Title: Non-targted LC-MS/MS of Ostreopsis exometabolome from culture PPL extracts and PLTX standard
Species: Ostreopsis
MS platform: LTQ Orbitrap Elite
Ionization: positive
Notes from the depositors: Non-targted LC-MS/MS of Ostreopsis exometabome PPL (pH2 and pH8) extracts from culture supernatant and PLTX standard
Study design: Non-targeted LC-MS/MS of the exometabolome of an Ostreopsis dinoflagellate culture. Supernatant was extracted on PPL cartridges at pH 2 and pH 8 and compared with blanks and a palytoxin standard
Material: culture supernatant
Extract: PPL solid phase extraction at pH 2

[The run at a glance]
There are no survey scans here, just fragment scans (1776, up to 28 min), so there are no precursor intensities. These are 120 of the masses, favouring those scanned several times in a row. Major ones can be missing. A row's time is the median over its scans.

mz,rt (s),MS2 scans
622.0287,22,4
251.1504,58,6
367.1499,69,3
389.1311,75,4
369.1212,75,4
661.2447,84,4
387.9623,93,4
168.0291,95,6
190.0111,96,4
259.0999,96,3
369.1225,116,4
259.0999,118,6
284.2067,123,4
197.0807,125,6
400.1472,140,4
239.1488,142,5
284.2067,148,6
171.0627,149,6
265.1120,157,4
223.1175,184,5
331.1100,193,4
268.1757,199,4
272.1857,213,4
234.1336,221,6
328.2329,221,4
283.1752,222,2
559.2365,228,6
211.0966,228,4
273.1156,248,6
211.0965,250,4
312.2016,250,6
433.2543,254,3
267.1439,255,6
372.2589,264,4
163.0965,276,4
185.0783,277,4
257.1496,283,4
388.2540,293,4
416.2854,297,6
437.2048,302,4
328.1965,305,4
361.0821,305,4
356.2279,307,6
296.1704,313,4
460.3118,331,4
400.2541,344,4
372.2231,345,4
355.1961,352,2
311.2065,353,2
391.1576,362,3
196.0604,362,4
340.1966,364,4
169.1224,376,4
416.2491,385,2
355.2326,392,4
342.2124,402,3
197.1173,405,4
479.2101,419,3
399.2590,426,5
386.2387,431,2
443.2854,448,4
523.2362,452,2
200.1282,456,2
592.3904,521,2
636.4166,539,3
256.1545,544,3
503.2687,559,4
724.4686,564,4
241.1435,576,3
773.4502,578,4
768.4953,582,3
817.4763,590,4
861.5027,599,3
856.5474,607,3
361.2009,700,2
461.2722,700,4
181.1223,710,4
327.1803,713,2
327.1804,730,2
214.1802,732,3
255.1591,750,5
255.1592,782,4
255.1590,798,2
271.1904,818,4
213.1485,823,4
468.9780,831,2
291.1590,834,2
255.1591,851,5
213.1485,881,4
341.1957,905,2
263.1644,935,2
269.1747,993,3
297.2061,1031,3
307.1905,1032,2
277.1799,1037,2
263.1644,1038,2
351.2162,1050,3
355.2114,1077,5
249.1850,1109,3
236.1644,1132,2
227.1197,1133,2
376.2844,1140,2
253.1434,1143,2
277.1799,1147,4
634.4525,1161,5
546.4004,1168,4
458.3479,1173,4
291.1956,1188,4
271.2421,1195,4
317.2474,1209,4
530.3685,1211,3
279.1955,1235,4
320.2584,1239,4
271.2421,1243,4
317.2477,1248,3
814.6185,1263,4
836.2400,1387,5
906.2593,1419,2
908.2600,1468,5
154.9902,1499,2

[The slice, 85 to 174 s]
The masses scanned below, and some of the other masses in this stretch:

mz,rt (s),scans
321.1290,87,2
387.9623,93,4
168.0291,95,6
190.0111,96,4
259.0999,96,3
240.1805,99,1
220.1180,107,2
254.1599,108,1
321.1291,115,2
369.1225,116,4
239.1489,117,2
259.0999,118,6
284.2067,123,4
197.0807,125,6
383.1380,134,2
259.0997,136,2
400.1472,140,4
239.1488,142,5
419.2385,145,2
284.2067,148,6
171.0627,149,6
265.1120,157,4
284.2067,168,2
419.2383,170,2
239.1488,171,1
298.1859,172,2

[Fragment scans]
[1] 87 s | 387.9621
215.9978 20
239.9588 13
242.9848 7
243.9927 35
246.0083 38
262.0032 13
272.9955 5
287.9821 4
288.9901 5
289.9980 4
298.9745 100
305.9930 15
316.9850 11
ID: Likely iron adduct ion: FeC14H8N2O8+.

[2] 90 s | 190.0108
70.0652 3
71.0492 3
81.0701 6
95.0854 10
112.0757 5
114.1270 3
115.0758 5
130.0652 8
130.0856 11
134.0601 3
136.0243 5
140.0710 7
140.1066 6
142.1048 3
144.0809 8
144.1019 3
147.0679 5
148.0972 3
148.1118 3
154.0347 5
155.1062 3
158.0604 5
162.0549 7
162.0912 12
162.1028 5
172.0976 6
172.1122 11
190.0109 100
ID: Ion formula C7H5NNaO4+; adduct and structure open. This ion alone may not settle the call.

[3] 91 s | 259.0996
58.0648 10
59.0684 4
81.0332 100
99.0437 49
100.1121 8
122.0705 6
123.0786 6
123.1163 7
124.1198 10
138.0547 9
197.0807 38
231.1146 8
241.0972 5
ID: Fragments with one fitting formula: 123.1163 C9H15+, 99.0437 C5H7O2+, 81.0332 C5H5O+, 58.0648 C3H8N+. No confident formula. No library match.

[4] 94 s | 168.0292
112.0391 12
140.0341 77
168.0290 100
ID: [M+H]+ of C7H5NO4; best candidate, uncertain: 2,6-Pyridinedicarboxylic acid, O=C(O)c1cccc(C(=O)O)n1. Likely class: Pyridines and derivatives.
Fragment ions:
- m/z 112.0391 C5H6NO2+ (C2O2 lost)
- m/z 140.0341 C6H6NO3+ (CO lost)
- m/z 168.0290 C7H6NO4+ precursor
Chance of each structure for C7H5NO4 [M+H]+:
- 2,6-Pyridinedicarboxylic acid, O=C(O)c1cccc(C(=O)O)n1: 0.52
- 6-formyl-5-hydroxypyridine-2-carboxylic acid, O=Cc1nc(C(=O)O)ccc1O: 0.05
- 6-formyl-4-oxo-1H-pyridine-2-carboxylic acid, O=Cc1cc(=O)cc(C(=O)O)[nH]1: 0.03
- not listed: 0.40

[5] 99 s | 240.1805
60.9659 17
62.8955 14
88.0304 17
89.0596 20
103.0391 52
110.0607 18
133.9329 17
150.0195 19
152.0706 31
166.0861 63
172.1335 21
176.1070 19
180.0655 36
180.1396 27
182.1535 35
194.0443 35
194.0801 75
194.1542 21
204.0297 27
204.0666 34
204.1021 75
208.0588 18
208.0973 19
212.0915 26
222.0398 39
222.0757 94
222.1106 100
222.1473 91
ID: Ion formula C10H26NO5+; adduct and structure open. This scan alone may not settle the call.

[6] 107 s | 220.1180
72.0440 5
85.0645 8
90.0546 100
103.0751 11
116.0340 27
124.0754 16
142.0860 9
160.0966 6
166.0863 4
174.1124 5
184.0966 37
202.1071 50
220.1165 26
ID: Neutral formula C9H17NO5 ([M+H]+); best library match pantothenic acid, SMILES CC(C)(CO)C(O)C(=O)NCCC(=O)O. Belongs to Organooxygen compounds.
Fragment ions:
- m/z 72.0440 C3H6NO+
- m/z 85.0645 C5H9O+
- m/z 90.0546 C3H8NO2+
- m/z 103.0751 C5H11O2+
- m/z 116.0340 C4H6NO3+
- m/z 124.0754 C7H10NO+
- m/z 142.0860 C7H12NO2+ (C2H6O3 lost)
- m/z 160.0966 C7H14NO3+ (C2H4O2 lost)
- m/z 166.0863 C9H12NO2+ (3 H2O lost)
- m/z 174.1124 C8H16NO3+ (CH2O2 lost)
- m/z 184.0966 C9H14NO3+ (2 H2O lost)
- m/z 202.1071 C9H16NO4+ (H2O lost)
- m/z 220.1165 C9H18NO5+ precursor

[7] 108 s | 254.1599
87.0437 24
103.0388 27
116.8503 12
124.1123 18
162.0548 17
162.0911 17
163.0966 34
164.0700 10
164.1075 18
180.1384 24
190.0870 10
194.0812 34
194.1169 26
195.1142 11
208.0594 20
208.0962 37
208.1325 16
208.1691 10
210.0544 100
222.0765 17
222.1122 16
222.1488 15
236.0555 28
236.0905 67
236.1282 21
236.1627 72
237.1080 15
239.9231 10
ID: Best ion formula, uncertain: C10H24NO6+. This spectrum alone may not be enough to confirm it.

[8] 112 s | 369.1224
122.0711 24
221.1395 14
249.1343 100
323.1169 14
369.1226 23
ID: Neutral losses: CH2O2 to 323.1169. Tentative formulas, best first: C15H21N4O5S+ 0.61. If right, neutral C15H20N4O5S, [M+H]+. Under C15H21N4O5S+: fragment formulas: 323.1169 C14H19N4O3S+, 249.1343 C12H17N4O2+, 221.1395 C11H17N4O+, 122.0711 C6H8N3+. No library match.

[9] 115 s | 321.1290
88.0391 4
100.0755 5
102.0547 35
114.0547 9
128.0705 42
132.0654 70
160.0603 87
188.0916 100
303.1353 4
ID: C12H21N2O8+; most likely C12H20N2O8 as [M+H]+. No structure assigned. Likely class: Carboxylic acids and derivatives.
Fragment ions:
- m/z 88.0391 C3H6NO2+
- m/z 100.0755 C5H10NO+
- m/z 102.0547 C4H8NO2+
- m/z 114.0547 C5H8NO2+
- m/z 128.0705 C6H10NO2+
- m/z 132.0654 C5H10NO3+
- m/z 160.0603 C6H10NO4+
- m/z 188.0916 C8H14NO4+

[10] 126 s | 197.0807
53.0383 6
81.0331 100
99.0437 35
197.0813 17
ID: Ion formula C10H13O4+; adduct and structure open.
Fragment ions:
- m/z 53.0383 C4H5+
- m/z 81.0331 C5H5O+
- m/z 99.0437 C5H7O2+ (C5H6O2 lost)
- m/z 197.0813 C10H13O4+ precursor

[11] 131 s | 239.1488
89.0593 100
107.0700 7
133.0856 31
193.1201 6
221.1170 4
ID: [M+H]+ of C10H22O6, probably pentaethylene glycol, OCCOCCOCCOCCOCCO. Likely class: Organooxygen compounds.
Fragment ions:
- m/z 89.0593 C4H9O2+
- m/z 107.0700 C4H11O3+
- m/z 133.0856 C6H13O3+
Chance of each structure for C10H22O6 [M+H]+:
- pentaethylene glycol, OCCOCCOCCOCCOCCO: 0.88
- not listed: 0.12

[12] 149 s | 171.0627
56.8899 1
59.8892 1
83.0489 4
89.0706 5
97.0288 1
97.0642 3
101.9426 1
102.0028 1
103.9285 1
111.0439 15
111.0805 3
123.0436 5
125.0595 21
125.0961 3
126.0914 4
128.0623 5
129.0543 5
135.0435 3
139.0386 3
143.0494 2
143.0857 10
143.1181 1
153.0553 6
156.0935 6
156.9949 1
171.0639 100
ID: Best ion formula, uncertain: C6H12NaO4+. This spectrum alone may not be enough to confirm it.

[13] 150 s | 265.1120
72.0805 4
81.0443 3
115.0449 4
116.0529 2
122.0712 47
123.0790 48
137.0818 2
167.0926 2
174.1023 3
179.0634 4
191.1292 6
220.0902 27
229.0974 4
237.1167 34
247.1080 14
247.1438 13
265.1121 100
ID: Ion formula C12H17N4OS+; adduct and structure open.
Fragment ions:
- m/z 72.0805 C4H10N+
- m/z 81.0443 C4H5N2+
- m/z 116.0529 C5H10NS+
- m/z 122.0712 C6H8N3+
- m/z 123.0790 C6H9N3+•
- m/z 137.0818 C6H9N4+
- m/z 167.0926 C7H11N4O+ (C5H6S lost)
- m/z 174.1023 C10H12N3+ (C2H5NOS lost)
- m/z 179.0634 C9H11N2S+ (C3H6N2O lost)
- m/z 191.1292 C10H15N4+ (C2H2OS lost)
- m/z 220.0902 C11H14N3S+ (CH3NO lost)
- m/z 237.1167 C11H17N4S+ (CO lost)
- m/z 265.1121 C12H17N4OS+ precursor

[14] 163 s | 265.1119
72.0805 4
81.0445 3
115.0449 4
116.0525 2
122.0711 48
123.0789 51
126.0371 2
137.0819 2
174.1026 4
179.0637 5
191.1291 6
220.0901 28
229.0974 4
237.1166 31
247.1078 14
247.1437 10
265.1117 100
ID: Ion formula C12H17N4OS+; adduct and structure open.
Fragment ions:
- m/z 72.0805 C4H10N+
- m/z 81.0445 C4H5N2+
- m/z 116.0525 C5H10NS+
- m/z 122.0711 C6H8N3+
- m/z 123.0789 C6H9N3+•
- m/z 126.0371 C6H8NS+
- m/z 137.0819 C6H9N4+
- m/z 174.1026 C10H12N3+ (C2H5NOS lost)
- m/z 179.0637 C9H11N2S+ (C3H6N2O lost)
- m/z 191.1291 C10H15N4+ (C2H2OS lost)
- m/z 220.0901 C11H14N3S+ (CH3NO lost)
- m/z 237.1166 C11H17N4S+ (CO lost)
- m/z 265.1117 C12H17N4OS+ precursor

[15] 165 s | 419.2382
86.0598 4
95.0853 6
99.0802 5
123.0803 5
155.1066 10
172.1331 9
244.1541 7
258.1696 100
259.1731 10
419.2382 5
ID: Best ion formula, uncertain: C19H35N2O8+.
Fragment ions:
- m/z 86.0598 C4H8NO+
- m/z 95.0853 C7H11+
- m/z 99.0802 C6H11O+
- m/z 123.0803 C8H11O+
- m/z 155.1066 C9H15O2+
- m/z 172.1331 C9H18NO2+
- m/z 244.1541 C12H22NO4+
- m/z 258.1696 C13H24NO4+
- m/z 419.2382 C19H35N2O8+ precursor

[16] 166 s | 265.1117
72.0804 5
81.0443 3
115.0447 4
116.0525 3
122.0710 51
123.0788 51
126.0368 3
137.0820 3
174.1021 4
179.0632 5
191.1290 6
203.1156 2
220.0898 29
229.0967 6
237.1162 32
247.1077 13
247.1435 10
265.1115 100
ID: Ion formula C12H17N4OS+; adduct and structure open.
Fragment ions:
- m/z 72.0804 C4H10N+
- m/z 81.0443 C4H5N2+
- m/z 116.0525 C5H10NS+
- m/z 122.0710 C6H8N3+
- m/z 123.0788 C6H9N3+•
- m/z 126.0368 C6H8NS+
- m/z 137.0820 C6H9N4+
- m/z 174.1021 C10H12N3+ (C2H5NOS lost)
- m/z 179.0632 C9H11N2S+ (C3H6N2O lost)
- m/z 191.1290 C10H15N4+ (C2H2OS lost)
- m/z 220.0898 C11H14N3S+ (CH3NO lost)
- m/z 237.1162 C11H17N4S+ (CO lost)
- m/z 265.1115 C12H17N4OS+ precursor

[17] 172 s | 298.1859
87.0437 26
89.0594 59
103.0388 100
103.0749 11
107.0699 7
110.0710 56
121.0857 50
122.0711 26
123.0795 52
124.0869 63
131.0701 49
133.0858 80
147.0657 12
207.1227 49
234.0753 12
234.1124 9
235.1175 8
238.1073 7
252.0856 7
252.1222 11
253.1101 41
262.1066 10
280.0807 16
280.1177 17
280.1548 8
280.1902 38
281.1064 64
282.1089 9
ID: C12H28NO7+; most likely C12H24O7 as [M+NH4]+. No structure assigned.
Fragment ions:
- m/z 87.0437 C4H7O2+
- m/z 89.0594 C4H9O2+
- m/z 103.0388 C4H7O3+
- m/z 103.0749 C5H11O2+
- m/z 107.0699 C4H11O3+
- m/z 121.0857 C5H13O3+
- m/z 123.0795 C8H11O+
- m/z 131.0701 C6H11O3+
- m/z 133.0858 C6H13O3+
- m/z 147.0657 C6H11O4+
- m/z 207.1227 C9H19O5+ (C3H9NO2 lost)
- m/z 235.1175 C10H19O6+
Chance of each structure for C12H24O7 [M+NH4]+:
- CCOC(=O)COCCOCCOCCOCCO: 0.18
- not listed: 0.82

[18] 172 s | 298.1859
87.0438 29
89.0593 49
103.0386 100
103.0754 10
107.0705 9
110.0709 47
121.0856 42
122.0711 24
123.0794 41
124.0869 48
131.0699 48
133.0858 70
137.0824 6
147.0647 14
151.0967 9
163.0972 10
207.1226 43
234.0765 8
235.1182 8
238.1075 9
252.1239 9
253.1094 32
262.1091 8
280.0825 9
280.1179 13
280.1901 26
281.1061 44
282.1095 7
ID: C12H28NO7+; most likely C12H24O7 as [M+NH4]+. No structure assigned.
Fragment ions:
- m/z 87.0438 C4H7O2+
- m/z 89.0593 C4H9O2+
- m/z 103.0386 C4H7O3+
- m/z 103.0754 C5H11O2+
- m/z 107.0705 C4H11O3+
- m/z 121.0856 C5H13O3+
- m/z 123.0794 C8H11O+
- m/z 131.0699 C6H11O3+
- m/z 133.0858 C6H13O3+
- m/z 147.0647 C6H11O4+
- m/z 151.0967 C6H15O4+
- m/z 163.0972 C7H15O4+
- m/z 207.1226 C9H19O5+ (C3H9NO2 lost)
- m/z 235.1182 C10H19O6+
Chance of each structure for C12H24O7 [M+NH4]+:
- CCOC(=O)COCCOCCOCCOCCO: 0.18
- not listed: 0.82

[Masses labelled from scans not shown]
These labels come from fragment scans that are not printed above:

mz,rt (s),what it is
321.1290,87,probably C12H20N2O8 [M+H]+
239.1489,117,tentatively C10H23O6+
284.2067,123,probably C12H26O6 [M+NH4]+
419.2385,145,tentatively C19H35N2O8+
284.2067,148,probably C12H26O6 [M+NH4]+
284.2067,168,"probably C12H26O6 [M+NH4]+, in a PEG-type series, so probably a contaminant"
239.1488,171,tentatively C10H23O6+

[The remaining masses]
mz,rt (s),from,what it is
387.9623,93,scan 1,probably an iron adduct ion
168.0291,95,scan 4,"tentatively 2,6-Pyridinedicarboxylic acid, C7H5NO4 [M+H]+"
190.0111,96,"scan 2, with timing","probably [M+Na]+ of the molecule that gives 168.0291 (tentatively 2,6-Pyridinedicarboxylic acid)"
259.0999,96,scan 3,unknown
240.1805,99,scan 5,probably C10H26NO5+
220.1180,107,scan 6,"putatively pantothenic acid, C9H17NO5 [M+H]+"
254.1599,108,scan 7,tentatively C10H24NO6+
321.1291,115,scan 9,probably C12H20N2O8 [M+H]+
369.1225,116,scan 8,unknown
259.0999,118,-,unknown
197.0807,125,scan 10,C10H13O4+
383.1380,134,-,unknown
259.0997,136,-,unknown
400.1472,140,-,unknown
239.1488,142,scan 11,"likely pentaethylene glycol, C10H22O6 [M+H]+, usually a lab contaminant"
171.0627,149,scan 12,tentatively C6H12NaO4+
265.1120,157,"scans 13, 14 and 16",C12H17N4OS+
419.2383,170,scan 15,tentatively C19H35N2O8+
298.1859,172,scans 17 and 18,probably C12H24O7 [M+NH4]+

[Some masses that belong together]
- At 95 s, 2 masses probably come from one molecule, tentatively 2,6-Pyridinedicarboxylic acid (C7H5NO4): 168.0291 [M+H]+ and 190.0111 [M+Na]+.